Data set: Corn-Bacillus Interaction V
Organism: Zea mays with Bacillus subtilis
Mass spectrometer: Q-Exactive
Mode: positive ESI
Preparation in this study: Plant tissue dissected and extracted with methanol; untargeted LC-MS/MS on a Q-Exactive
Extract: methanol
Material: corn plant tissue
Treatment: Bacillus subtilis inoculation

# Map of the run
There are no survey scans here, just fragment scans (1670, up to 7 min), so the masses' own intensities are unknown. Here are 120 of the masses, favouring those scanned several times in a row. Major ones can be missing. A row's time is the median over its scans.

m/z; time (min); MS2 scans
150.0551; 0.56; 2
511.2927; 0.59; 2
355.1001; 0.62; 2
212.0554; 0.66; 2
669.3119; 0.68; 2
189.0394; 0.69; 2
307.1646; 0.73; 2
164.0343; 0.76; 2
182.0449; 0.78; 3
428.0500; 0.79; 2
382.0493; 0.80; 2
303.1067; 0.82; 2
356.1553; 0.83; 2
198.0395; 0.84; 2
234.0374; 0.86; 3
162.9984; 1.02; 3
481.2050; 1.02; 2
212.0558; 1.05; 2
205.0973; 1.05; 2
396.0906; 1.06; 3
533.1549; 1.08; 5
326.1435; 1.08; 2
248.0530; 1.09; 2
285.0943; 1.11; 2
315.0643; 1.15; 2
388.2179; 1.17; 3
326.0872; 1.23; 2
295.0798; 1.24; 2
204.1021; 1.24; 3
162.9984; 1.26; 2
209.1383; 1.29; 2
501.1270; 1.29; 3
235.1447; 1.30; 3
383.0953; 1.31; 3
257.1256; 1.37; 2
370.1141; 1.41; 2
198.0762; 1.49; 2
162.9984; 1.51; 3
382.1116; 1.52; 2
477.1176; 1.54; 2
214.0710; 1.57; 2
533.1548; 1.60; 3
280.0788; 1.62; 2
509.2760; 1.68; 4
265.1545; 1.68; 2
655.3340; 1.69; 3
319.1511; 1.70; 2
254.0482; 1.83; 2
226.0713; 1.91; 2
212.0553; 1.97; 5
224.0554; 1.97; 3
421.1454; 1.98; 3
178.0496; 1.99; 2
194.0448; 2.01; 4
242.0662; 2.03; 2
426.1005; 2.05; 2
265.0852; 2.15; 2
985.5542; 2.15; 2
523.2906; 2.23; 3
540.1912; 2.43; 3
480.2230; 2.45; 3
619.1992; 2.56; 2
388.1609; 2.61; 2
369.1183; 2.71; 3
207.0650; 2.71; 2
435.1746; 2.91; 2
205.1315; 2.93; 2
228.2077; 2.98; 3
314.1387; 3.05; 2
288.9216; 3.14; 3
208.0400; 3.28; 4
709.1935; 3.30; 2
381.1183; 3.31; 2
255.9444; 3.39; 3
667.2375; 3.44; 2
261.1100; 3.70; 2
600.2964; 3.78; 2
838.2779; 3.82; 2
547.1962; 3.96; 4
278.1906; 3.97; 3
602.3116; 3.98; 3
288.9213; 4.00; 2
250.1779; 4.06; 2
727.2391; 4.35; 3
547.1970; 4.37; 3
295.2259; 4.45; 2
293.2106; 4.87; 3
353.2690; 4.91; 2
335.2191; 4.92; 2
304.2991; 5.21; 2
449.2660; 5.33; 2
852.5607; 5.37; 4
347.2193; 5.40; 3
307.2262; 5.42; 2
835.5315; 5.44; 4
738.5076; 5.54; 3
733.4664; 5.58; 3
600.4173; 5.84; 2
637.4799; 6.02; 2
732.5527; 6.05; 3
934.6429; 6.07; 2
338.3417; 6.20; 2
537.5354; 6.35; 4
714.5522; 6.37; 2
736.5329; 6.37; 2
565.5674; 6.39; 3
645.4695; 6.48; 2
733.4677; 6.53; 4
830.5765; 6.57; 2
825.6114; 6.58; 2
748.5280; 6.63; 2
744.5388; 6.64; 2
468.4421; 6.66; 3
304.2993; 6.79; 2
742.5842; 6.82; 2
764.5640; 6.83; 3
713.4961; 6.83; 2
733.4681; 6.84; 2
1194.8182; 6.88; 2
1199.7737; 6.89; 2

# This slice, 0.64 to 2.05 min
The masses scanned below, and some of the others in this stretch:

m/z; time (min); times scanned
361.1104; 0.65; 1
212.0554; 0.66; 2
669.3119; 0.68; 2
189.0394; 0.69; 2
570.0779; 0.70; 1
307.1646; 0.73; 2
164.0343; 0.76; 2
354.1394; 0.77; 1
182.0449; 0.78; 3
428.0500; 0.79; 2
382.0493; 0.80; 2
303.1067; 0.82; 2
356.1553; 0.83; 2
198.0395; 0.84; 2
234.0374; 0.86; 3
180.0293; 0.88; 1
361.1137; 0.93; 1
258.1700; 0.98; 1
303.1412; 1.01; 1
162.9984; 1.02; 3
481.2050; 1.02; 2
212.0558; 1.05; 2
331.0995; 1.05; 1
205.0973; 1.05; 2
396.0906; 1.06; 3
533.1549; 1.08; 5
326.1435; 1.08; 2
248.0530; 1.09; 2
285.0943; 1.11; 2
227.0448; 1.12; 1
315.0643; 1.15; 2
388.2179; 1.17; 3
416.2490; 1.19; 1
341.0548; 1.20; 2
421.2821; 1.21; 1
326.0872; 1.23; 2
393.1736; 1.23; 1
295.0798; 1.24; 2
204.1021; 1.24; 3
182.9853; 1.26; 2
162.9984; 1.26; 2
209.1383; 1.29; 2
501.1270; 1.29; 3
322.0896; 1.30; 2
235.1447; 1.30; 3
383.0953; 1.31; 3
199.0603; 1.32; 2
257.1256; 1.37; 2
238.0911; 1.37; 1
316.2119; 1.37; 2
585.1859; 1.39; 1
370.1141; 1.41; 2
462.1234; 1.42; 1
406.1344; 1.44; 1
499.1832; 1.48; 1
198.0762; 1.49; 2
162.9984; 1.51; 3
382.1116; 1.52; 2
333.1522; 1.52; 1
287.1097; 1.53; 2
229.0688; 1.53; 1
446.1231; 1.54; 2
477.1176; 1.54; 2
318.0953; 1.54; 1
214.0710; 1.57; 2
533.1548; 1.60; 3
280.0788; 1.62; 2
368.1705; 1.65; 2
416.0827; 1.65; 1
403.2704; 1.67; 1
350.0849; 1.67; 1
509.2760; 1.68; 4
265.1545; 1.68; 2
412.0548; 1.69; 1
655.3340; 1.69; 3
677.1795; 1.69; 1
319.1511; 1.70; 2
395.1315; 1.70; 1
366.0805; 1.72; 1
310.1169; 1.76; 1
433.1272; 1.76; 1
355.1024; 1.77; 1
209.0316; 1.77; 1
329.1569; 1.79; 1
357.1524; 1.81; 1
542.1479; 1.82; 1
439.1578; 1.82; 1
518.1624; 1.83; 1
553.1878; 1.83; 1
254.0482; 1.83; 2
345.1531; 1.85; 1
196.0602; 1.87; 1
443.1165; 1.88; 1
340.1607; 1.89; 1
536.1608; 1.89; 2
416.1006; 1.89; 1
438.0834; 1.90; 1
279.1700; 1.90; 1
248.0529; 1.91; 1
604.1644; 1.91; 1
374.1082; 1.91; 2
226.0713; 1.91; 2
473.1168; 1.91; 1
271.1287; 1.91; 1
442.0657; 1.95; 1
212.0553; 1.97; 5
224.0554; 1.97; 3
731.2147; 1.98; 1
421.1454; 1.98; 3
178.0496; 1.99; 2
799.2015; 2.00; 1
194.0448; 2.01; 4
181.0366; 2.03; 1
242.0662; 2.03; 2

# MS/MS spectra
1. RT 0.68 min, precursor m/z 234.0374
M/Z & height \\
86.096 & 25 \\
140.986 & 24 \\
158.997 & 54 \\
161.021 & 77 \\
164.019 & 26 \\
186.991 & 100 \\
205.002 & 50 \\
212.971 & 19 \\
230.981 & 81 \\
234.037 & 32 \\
Composition C9H9NNaO5+; not identified further. Another ion of the same compound would help confirm this. Some main peaks are unassigned, so the spectrum may be mixed.

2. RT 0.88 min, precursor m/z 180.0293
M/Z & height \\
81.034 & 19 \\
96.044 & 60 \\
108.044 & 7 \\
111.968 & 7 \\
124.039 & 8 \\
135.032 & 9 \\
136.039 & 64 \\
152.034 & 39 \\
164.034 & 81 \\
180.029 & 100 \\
Composition C8H6NO4+; not identified further. (p = 0.98).
Ranked candidates:
  7-hydroxy-4H-1,4-benzoxazine-2,3-dione, O=c1[nH]c2ccc(O)cc2oc1=O as [M+H]+ 9%
  TRIBOA, O=C1C(O)Oc2cc(O)ccc2N1O as [M+H-H2O]+ 6%
  something else 85%
Annotated peaks:
  180.029: C8H6NO4+ (precursor)
  152.034: C7H6NO3+
  136.039: C7H6NO2+
  135.032: C7H5NO2+•
  124.039: C6H6NO2+
  108.044: C6H6NO+
  96.044: C5H6NO+
  81.034: C5H5O+

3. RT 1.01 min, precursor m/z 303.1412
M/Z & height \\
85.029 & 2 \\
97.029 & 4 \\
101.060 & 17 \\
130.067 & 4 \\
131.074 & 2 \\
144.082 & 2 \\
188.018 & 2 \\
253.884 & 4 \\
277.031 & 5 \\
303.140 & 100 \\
Small ions: 101.060 C5H9O2+.

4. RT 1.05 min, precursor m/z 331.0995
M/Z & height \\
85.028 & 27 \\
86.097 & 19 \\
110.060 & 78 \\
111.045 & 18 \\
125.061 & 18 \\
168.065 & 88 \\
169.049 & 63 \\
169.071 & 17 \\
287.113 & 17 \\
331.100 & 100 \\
Small ions: 168.065 C8H10NO3+, 110.060 C6H8NO+, 85.028 C4H5O2+.

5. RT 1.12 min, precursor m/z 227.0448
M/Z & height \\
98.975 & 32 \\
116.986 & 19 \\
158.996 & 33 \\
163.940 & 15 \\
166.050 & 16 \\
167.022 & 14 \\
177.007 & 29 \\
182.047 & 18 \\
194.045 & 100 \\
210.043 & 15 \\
Probably not a sample metabolite as such: calcium adduct ion, CaC6H11N4O3+. (p = 0.56)

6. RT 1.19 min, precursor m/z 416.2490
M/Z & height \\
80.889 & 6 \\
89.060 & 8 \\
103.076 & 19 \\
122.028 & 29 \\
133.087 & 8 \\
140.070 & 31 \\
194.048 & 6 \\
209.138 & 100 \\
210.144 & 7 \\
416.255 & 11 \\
Best ion formula, uncertain: C17H38NO10+. This spectrum alone may not be enough to confirm it. (p = 0.67).
Annotated peaks:
  209.138: C9H21O5+
  103.076: C5H11O2+
  89.060: C4H9O2+

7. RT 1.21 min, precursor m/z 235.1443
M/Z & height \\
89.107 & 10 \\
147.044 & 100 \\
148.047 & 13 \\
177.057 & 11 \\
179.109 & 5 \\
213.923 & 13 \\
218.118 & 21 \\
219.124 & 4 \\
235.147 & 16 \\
Likely Coumaroyl putrescin, NCCCCNC(=O)C=Cc1ccc(O)cc1 (C13H18N2O2, [M+H]+). (p = 0.76). Likely class: Cinnamic acids and derivatives.
Ranked candidates for C13H18N2O2 [M+H]+:
  Coumaroyl putrescin, NCCCCNC(=O)C=Cc1ccc(O)cc1 76%
  something else 24%
Annotated peaks:
  218.118: C13H16NO2+
  147.044: C9H7O2+ coumaroyl acylium
  89.107: C4H13N2+

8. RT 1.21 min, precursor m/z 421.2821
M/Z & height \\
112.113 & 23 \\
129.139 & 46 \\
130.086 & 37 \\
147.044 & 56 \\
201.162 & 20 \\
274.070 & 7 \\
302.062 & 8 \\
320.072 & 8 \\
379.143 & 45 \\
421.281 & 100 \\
Best ion formula, uncertain: C22H37N4O4+. This scan alone may not settle the call. (p = 0.69).
Annotated peaks:
  421.281: C22H37N4O4+ (precursor)
  147.044: C9H7O2+
  130.086: C6H12NO2+
  129.139: C7H17N2+

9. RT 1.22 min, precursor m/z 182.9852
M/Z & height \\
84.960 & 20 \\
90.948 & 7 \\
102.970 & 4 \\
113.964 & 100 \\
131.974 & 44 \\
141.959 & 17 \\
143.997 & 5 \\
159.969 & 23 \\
Likely inorganic or metal-containing ion. (p = 0.80)

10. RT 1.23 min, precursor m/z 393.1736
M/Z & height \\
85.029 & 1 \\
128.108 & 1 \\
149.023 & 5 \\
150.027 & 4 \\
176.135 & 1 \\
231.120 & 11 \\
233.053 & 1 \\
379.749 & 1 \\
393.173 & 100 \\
C15H30NaO10+; most likely C15H30O10 as [M+Na]+. No structure assigned. This scan alone may not settle the call. (p = 0.80).
Annotated peaks:
  393.173: C15H30NaO10+ (precursor)
  231.120: C9H20NaO5+
  149.023: C8H5O3+
  85.029: C4H5O2+

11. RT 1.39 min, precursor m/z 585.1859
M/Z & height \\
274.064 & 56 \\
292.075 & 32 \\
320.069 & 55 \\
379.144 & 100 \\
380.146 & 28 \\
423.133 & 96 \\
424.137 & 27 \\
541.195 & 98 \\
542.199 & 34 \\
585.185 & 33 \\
Mass differences fit CO2 to 541.195, C6H10O5 to 423.133.

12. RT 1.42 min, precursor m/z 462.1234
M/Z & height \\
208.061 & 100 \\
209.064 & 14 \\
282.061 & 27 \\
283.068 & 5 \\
Best ion formula, uncertain: C18H24NO13+. (p = 0.57).
Annotated peaks:
  282.061: C12H12NO7+
  208.061: C10H10NO4+

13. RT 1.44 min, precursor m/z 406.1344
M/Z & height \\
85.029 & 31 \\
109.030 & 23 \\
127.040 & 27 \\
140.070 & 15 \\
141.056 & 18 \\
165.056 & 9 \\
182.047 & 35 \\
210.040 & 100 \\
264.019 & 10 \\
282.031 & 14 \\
Composition C16H24NO11+; not identified further. This scan alone may not settle the call. (p = 0.97).
Annotated peaks:
  210.040: C9H8NO5+
  85.029: C4H5O2+

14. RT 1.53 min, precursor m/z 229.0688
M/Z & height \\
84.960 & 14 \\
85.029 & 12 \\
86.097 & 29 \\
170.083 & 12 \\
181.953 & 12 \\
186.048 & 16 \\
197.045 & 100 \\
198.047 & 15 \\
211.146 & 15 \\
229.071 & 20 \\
No annotation.

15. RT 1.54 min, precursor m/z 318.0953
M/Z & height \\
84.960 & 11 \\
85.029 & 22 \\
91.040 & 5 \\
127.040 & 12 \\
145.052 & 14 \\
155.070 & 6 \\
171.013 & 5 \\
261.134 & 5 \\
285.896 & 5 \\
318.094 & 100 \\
Small ions: 155.070 C8H11O3+.

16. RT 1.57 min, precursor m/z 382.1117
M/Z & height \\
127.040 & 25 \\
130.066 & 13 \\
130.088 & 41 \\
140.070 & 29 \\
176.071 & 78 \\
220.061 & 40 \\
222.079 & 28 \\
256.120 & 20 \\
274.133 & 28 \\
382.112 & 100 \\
Not annotated.

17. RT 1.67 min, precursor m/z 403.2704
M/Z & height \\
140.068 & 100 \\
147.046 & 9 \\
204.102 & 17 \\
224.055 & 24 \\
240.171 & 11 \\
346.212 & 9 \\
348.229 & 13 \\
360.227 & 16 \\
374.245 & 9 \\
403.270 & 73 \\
Best ion formula, uncertain: C22H35N4O3+. Another ion of the same compound would help confirm this.

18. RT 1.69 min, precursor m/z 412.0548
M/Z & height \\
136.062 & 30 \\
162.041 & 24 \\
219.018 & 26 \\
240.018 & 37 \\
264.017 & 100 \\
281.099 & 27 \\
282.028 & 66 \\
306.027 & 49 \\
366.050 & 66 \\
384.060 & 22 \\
Mass differences fit CO to 384.060, CH2O2 to 366.050. Small ions: 162.041 C6H4N5O+, 136.062 C5H6N5+. Possible markers: 136.062 (protonated adenine). Formula candidates: C14H14N5O8S+ 0.10.

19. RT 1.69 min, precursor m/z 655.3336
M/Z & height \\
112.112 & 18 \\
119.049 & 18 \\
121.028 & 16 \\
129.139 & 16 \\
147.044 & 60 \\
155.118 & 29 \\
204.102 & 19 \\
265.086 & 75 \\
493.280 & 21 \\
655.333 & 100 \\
C34H47N4O9+; most likely C34H46N4O9 as [M+H]+. No structure assigned. (p = 0.77).
Annotated peaks:
  655.333: C34H47N4O9+ (precursor)
  493.280: C28H37N4O4+
  265.086: C17H13O3+
  204.102: C12H14NO2+
  155.118: C8H15N2O+
  147.044: C9H7O2+
  129.139: C7H17N2+
  121.028: C7H5O2+
  119.049: C8H7O+
  112.112: C7H14N+

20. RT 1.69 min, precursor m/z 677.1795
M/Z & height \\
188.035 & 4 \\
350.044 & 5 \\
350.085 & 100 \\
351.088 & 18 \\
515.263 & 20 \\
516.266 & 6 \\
Best ion formula, uncertain: C28H34N2NaO16+. (p = 0.57).
Annotated peaks:
  350.085: C14H17NNaO8+
  188.035: C10H6NO3+

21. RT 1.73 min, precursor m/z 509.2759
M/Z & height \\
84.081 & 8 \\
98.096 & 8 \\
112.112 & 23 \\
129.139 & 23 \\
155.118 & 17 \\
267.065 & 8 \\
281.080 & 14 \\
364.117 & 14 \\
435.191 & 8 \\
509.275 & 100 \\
C28H37N4O5+; most likely C28H36N4O5 as [M+H]+. No structure assigned. (p = 0.81).
Annotated peaks:
  509.275: C28H37N4O5+ (precursor)
  435.191: C25H27N2O5+
  281.080: C17H13O4+
  267.065: C16H11O4+
  155.118: C8H15N2O+
  129.139: C7H17N2+
  112.112: C7H14N+
  98.096: C6H12N+
  84.081: C5H10N+

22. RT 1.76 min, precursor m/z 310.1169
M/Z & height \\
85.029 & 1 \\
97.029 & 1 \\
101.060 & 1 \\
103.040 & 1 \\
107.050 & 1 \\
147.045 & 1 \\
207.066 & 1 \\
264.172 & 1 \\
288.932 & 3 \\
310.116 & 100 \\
Composition C15H17N3NaO3+; not identified further. Another ion of the same compound would help confirm this. (p = 0.95).
Annotated peaks:
  310.116: C15H17N3NaO3+ (precursor)
  207.066: C12H10NNaO+•
  147.045: C9H7O2+
  107.050: C7H7O+
  103.040: C4H7O3+
  101.060: C5H9O2+
  97.029: C5H5O2+
  85.029: C4H5O2+

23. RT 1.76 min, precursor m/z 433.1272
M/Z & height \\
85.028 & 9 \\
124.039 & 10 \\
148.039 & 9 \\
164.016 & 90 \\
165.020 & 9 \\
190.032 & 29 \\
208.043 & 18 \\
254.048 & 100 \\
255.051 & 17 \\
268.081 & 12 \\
Small ions: 124.039 C6H6NO2+, 85.028 C4H5O2+. Formula candidates: C17H25N2O9S+ 0.46.

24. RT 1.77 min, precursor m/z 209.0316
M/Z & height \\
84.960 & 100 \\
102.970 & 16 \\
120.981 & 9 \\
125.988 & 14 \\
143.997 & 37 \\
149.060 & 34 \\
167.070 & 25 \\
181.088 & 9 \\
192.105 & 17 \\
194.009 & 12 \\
Probably not a sample metabolite as such: calcium adduct ion, CaC3H11N3O5+. (p = 0.58)

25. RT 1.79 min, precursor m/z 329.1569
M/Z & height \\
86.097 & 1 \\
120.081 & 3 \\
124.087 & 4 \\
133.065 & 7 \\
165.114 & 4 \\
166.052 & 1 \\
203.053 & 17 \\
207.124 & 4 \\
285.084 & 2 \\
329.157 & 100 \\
Small ions: 165.114 C8H13N4+, 124.087 C6H10N3+, 120.081 C8H10N+. Possible markers: 120.081 (phenylalanine immonium). Formula candidates: C20H25O2S+ 0.16.

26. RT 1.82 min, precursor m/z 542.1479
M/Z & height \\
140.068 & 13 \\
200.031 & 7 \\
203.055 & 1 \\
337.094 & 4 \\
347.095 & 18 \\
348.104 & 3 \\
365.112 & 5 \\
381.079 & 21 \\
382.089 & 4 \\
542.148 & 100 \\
C21H29NNaO14+; most likely C21H29NO14 as [M+Na]+. No structure assigned. (p = 0.89).
Annotated peaks:
  542.148: C21H29NNaO14+ (precursor)
  381.079: C15H18NaO10+
  365.112: C17H19NO8+•
  347.095: C12H20NaO10+
  337.094: C19H15NO5+•
  203.055: C8H11O6+
  200.031: C9H7NNaO3+
  140.068: C5H11NNaO2+

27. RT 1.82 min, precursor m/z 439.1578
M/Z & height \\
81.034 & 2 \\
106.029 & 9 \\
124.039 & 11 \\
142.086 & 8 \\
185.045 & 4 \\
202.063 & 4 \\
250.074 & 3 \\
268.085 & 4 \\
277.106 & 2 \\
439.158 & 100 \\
Small ions: 142.086 C7H12NO2+, 124.039 C6H6NO2+.

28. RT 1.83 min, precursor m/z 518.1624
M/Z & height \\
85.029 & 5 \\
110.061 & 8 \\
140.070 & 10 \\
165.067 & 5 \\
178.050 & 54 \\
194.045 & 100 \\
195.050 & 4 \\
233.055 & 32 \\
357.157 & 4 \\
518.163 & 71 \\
Best ion formula, uncertain: C23H29NNaO11+. Another ion of the same compound would help confirm this. (p = 0.76).
Annotated peaks:
  518.163: C23H29NNaO11+ (precursor)
  194.045: C9H8NO4+
  178.050: C9H8NO3+
  140.070: C7H10NO2+
  110.061: C6H8NO+
  85.029: C4H5O2+

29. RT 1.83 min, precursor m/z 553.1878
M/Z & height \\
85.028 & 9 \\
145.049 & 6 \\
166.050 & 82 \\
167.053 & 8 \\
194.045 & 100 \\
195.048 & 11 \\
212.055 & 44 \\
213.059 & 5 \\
[M+NH4]+ of C21H29NO15; a weak lead is DIBOA dihexose, COc1ccc2c(c1)OC(OC1OC(CO)C(O)C(OC3OC(CO)C(O)C(O)C3O)C1O)C(=O)N2O or something close to it. (p = 0.53). Likely class: Benzoxazines.
Ranked candidates for C21H29NO15 [M+NH4]+:
  DIBOA dihexose, COc1ccc2c(c1)OC(OC1OC(CO)C(O)C(OC3OC(CO)C(O)C(O)C3O)C1O)C(=O)N2O 26%
  COc1ccc2c(c1)OC(OC1OC(CO)C(O)C(O)C1O)C(=O)N2OC1OC(CO)C(O)C(O)C1O 13%
  COc1ccc2c(c1)OC(OC1OC(COC3OC(CO)C(O)C(O)C3O)C(O)C(O)C1O)C(=O)N2O (in silico) 5%
  COc1ccc2c(c1)OC(OC1OC(CO)C(OC3OC(CO)C(O)C(O)C3O)C(O)C1O)C(=O)N2O (in silico) 3%
  DIMBOA + O-Hex-Hex, COc1ccc2c(c1)OC(OC1OC(CO)C(O)C(O)C1OC1OC(CO)C(O)C(O)C1O)C(=O)N2O (in silico) 3%
  something else 50%
Annotated peaks:
  212.055: C9H10NO5+
  194.045: C9H8NO4+
  166.050: C8H8NO3+
  145.049: C6H9O4+
  85.028: C4H5O2+

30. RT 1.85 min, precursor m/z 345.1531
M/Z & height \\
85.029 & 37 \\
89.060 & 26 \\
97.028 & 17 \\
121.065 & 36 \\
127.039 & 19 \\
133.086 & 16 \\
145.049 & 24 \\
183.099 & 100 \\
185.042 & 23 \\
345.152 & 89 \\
Best ion formula, uncertain: C14H26NaO8+. (p = 0.71).
Annotated peaks:
  345.152: C14H26NaO8+ (precursor)
  185.042: C6H10NaO5+
  183.099: C8H16NaO3+
  145.049: C6H9O4+
  133.086: C6H13O3+
  127.039: C6H7O3+
  121.065: C8H9O+
  97.028: C5H5O2+
  89.060: C4H9O2+
  85.029: C4H5O2+

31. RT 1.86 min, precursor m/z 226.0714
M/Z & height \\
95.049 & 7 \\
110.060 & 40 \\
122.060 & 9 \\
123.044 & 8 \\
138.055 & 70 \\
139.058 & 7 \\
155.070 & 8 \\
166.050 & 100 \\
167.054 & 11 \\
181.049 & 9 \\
[M+H]+ of C10H11NO5. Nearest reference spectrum HDMBOA, COc1ccc2c(c1)OC(O)C(=O)N2OC; the fit is partial, so an isomer is as likely. Class: Organoheterocyclic compounds > Benzoxazines.
Annotated peaks:
  166.050: C8H8NO3+
  155.070: C8H11O3+
  138.055: C7H8NO2+
  122.060: C7H8NO+
  110.060: C6H8NO+

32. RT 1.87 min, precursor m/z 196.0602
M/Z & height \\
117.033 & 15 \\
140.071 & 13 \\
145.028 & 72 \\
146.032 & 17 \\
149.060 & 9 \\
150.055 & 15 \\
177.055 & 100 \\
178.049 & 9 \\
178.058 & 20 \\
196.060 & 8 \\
Best ion formula, uncertain: C9H10NO4+. Some main peaks are unassigned, so the spectrum may be mixed.

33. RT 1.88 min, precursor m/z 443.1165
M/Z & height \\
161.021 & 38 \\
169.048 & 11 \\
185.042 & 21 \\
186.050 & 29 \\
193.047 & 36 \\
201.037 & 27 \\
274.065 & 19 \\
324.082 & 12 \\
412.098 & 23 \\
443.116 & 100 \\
C17H24NaO12+; most likely C17H24O12 as [M+Na]+. No structure assigned. (p = 0.81).
Annotated peaks:
  443.116: C17H24NaO12+ (precursor)
  412.098: C16H21NaO11+•
  324.082: C13H17NaO8+•
  201.037: C6H10NaO6+
  193.047: C8H10NaO4+
  185.042: C6H10NaO5+
  169.048: C6H10NaO4+
  161.021: C7H6NaO3+

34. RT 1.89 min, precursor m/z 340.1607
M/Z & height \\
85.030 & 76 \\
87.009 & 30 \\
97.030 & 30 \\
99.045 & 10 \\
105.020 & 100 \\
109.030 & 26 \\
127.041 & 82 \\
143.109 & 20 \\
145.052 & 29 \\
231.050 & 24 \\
Composition C13H26NO9+; not identified further. This scan alone may not settle the call.

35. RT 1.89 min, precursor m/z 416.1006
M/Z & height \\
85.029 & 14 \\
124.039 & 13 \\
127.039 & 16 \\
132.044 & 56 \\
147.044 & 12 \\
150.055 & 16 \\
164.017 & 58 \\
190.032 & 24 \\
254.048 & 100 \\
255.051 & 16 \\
Mass differences fit C6H10O5 to 254.048. Small ions: 127.039 C6H7O3+, 124.039 C6H6NO2+, 85.029 C4H5O2+.

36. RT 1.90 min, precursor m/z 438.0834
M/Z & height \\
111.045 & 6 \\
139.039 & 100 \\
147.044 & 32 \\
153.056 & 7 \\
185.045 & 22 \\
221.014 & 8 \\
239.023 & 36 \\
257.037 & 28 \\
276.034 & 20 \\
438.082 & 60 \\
Small ions: 139.039 C7H7O3+, 111.045 C6H7O2+.

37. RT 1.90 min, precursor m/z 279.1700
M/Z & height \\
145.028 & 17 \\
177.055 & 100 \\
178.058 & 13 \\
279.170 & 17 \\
Likely Feruloylcadaverine, COc1cc(C=CC(=O)NCCCCCN)ccc1O (C15H22N2O3, [M+H]+). (p = 0.72).
Ranked candidates for C15H22N2O3 [M+H]+:
  Feruloylcadaverine, COc1cc(C=CC(=O)NCCCCCN)ccc1O 72%
  something else 28%
Annotated peaks:
  279.170: C15H23N2O3+ (precursor)
  177.055: C10H9O3+ feruloyl acylium
  145.028: C9H5O2+

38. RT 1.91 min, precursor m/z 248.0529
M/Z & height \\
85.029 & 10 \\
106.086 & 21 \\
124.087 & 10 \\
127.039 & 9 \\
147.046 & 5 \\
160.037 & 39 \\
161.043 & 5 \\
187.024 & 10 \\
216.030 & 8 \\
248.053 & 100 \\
Comes out with scan 31, and together they fit one molecule, C10H11NO5, as [M+H]+ there and [M+Na]+ here. That would make the ion C10H11NNaO5+.
Annotated peaks:
  248.053: C10H11NNaO5+ (precursor)
  187.024: C8H6NNaO3+•
  160.037: C7H7NNaO2+
  127.039: C6H7O3+
  85.029: C4H5O2+

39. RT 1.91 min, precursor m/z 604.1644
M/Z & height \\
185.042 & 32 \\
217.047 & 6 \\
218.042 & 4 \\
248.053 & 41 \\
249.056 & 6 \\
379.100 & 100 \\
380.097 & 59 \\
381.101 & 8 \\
C26H31NNaO14+; most likely C26H31NO14 as [M+Na]+. No structure assigned. (p = 0.76).
Annotated peaks:
  380.097: C17H18NO9+
  379.100: C16H20NaO9+
  248.053: C10H11NNaO5+
  218.042: C9H9NNaO4+
  217.047: C10H10NaO4+
  185.042: C6H10NaO5+

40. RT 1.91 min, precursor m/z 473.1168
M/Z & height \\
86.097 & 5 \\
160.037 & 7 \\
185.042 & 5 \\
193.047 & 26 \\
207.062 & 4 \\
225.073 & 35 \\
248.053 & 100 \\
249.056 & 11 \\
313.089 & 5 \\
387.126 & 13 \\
Comes out with scan 31, and the two masses fit one molecule, C10H11NO5, as [M+H]+ there and [2M+Na]+ here. The ion is then C20H22N2NaO10+.
Annotated peaks:
  313.089: C12H18NaO8+
  248.053: C10H11NNaO5+
  225.073: C9H14NaO5+
  207.062: C9H12NaO4+
  193.047: C8H10NaO4+
  185.042: C6H10NaO5+
  160.037: C7H7NNaO2+
  86.097: C5H12N+

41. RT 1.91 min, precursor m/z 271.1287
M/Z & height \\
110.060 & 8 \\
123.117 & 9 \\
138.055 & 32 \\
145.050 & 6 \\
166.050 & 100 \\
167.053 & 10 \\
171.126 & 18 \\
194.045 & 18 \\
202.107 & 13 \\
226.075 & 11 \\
Best ion formula, uncertain: C12H19N2O5+. (p = 0.51).
Annotated peaks:
  202.107: C9H16NO4+
  194.045: C9H8NO4+
  166.050: C8H8NO3+
  145.050: C6H9O4+
  138.055: C7H8NO2+
  123.117: C9H15+
  110.060: C6H8NO+

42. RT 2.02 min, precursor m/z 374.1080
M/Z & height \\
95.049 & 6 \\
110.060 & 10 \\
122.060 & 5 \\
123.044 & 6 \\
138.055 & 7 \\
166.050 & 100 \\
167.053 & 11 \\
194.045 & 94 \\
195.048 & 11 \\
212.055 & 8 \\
Level 3: C15H19NO10 | [M+H]+ | DIMBOA + O-Hex or isomer | COc1ccc2c(c1)OC(OC1OC(CO)C(O)C(O)C1O)C(=O)N2O.
Annotated peaks:
  212.055: C9H10NO5+
  194.045: C9H8NO4+
  166.050: C8H8NO3+
  138.055: C7H8NO2+
  122.060: C7H8NO+
  110.060: C6H8NO+
  95.049: C6H7O+

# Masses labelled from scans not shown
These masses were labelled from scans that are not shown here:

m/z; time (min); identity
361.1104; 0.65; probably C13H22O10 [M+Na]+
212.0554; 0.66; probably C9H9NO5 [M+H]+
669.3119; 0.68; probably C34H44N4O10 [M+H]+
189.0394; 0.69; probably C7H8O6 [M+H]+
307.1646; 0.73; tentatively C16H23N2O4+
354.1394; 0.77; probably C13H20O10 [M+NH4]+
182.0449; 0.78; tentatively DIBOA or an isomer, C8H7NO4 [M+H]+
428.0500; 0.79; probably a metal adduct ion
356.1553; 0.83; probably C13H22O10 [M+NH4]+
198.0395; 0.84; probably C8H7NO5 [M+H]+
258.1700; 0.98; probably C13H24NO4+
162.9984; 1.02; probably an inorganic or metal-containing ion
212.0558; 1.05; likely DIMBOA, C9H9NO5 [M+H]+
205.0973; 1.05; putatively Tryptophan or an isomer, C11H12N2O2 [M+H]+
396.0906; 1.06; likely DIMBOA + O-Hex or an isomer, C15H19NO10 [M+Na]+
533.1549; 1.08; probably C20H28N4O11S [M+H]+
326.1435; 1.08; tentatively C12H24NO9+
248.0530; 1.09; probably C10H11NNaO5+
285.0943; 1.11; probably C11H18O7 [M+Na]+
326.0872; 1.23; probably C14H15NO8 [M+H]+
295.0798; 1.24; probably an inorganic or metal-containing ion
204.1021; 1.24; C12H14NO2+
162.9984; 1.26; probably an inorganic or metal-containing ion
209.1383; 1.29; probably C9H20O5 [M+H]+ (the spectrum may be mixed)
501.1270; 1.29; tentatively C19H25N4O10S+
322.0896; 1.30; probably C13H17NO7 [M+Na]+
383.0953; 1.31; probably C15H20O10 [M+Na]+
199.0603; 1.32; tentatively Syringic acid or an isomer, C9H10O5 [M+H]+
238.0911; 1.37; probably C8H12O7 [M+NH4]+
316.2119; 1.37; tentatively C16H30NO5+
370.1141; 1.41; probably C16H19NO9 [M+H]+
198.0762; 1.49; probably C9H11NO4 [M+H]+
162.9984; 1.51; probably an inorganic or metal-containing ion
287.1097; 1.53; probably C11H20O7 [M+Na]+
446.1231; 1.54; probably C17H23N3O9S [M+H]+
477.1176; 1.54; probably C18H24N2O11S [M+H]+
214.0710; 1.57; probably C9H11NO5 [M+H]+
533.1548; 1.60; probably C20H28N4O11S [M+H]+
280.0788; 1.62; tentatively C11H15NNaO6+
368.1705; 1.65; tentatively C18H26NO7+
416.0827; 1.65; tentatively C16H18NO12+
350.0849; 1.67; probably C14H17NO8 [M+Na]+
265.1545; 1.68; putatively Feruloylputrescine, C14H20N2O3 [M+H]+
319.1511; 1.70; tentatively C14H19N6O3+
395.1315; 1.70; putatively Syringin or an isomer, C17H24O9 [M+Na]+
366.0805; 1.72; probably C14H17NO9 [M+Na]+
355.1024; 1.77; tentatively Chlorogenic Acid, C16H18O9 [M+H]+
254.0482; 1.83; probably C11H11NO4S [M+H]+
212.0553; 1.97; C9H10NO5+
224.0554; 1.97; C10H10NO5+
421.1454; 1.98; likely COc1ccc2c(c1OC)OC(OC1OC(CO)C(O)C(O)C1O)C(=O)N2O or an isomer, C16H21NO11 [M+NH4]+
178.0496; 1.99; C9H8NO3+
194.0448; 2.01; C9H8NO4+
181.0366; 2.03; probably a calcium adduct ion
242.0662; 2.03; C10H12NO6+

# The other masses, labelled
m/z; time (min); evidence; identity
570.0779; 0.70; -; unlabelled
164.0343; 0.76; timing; probably [M+H-H2O]+ of the molecule that gives 182.0449 (tentatively DIBOA or an isomer)
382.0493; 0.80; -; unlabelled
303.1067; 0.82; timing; probably [M+H-2H2O]+ of the molecule that gives 356.1553 (C13H22O10)
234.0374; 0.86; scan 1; probably C9H9NNaO5+ (the spectrum may be mixed)
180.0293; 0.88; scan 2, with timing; probably [M+H-H2O]+ of the molecule that gives 198.0395 (C8H7NO5)
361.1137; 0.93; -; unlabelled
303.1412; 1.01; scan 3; unlabelled
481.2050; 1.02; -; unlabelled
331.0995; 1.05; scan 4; unlabelled
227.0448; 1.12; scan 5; probably a calcium adduct ion
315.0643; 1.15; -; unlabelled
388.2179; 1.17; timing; probably [M+NH4]+ of the molecule that gives 393.1736 (C15H30O10)
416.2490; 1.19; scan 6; tentatively C17H38NO10+
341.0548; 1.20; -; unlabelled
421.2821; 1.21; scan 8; tentatively C22H37N4O4+
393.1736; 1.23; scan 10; probably C15H30O10 [M+Na]+
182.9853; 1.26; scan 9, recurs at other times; probably an inorganic or metal-containing ion (perhaps background, or a peak's tail)
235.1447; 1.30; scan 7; likely Coumaroyl putrescin, C13H18N2O2 [M+H]+
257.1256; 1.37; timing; probably [M+Na]+ of the molecule that gives 235.1447 (likely Coumaroyl putrescin)
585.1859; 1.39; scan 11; unlabelled
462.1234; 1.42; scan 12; tentatively C18H24NO13+
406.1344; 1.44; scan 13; probably C16H24NO11+
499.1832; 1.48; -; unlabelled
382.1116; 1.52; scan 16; unlabelled
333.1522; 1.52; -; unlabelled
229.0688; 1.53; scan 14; unlabelled
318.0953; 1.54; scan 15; unlabelled
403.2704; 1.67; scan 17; tentatively C22H35N4O3+
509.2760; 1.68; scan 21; probably C28H36N4O5 [M+H]+
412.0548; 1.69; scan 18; unlabelled
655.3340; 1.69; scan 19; probably C34H46N4O9 [M+H]+
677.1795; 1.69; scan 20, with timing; probably [2M+Na]+ of the molecule that gives 350.0849 (C14H17NO8)
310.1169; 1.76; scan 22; probably C15H17N3NaO3+
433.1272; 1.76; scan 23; unlabelled
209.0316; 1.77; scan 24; probably a calcium adduct ion
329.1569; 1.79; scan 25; unlabelled
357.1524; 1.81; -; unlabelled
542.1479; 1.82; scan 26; probably C21H29NO14 [M+Na]+
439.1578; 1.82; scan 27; unlabelled
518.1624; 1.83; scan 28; tentatively C23H29NNaO11+
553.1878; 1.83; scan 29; tentatively DIBOA dihexose or an isomer, C21H29NO15 [M+NH4]+
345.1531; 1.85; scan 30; tentatively C14H26NaO8+
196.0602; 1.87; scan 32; tentatively C9H10NO4+ (the spectrum may be mixed)
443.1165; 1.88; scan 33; probably C17H24O12 [M+Na]+
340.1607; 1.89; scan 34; probably C13H26NO9+
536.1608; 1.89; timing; probably [M+H]+ of the molecule that gives 553.1878 (tentatively DIBOA dihexose or an isomer)
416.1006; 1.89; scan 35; unlabelled
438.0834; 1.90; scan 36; unlabelled
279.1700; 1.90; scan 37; likely Feruloylcadaverine, C15H22N2O3 [M+H]+
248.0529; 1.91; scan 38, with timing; probably [M+Na]+ of the molecule that gives 226.0713 (tentatively HDMBOA or an isomer)
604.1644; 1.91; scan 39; probably C26H31NO14 [M+Na]+
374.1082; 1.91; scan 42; tentatively DIMBOA + O-Hex or an isomer, C15H19NO10 [M+H]+
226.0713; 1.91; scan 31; tentatively HDMBOA or an isomer, C10H11NO5 [M+H]+
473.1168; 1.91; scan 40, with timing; probably [2M+Na]+ of the molecule that gives 226.0713 (tentatively HDMBOA or an isomer)
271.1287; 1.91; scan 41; tentatively C12H19N2O5+
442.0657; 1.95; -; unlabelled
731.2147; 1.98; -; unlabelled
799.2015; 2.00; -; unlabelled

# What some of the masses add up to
- At 0.78 min, 2 masses probably come from one molecule, tentatively DIBOA or an isomer (C8H7NO4): 182.0449 [M+H]+ and 164.0343 [M+H-H2O]+.
- At 0.83 min, 2 masses probably come from one molecule, C13H22O10: 356.1553 [M+NH4]+ and 303.1067 [M+H-2H2O]+.
- At 0.84 min, 2 masses probably come from one molecule, C8H7NO5: 198.0395 [M+H]+ and 180.0293 [M+H-H2O]+.
- At 1.23 min, 2 masses probably come from one molecule, C15H30O10: 393.1736 [M+Na]+ and 388.2179 [M+NH4]+.
- At 1.30 min, 2 masses probably come from one molecule, likely Coumaroyl putrescin (C13H18N2O2): 235.1447 [M+H]+ and 257.1256 [M+Na]+.
- At 1.67 min, 2 masses probably come from one molecule, C14H17NO8: 350.0849 [M+Na]+ and 677.1795 [2M+Na]+.
- At 1.83 min, 2 masses probably come from one molecule, tentatively DIBOA dihexose or an isomer (C21H29NO15): 553.1878 [M+NH4]+ and 536.1608 [M+H]+.
- At 1.91 min, 3 masses probably come from one molecule, tentatively HDMBOA or an isomer (C10H11NO5): 226.0713 [M+H]+, 248.0529 [M+Na]+ and 473.1168 [2M+Na]+.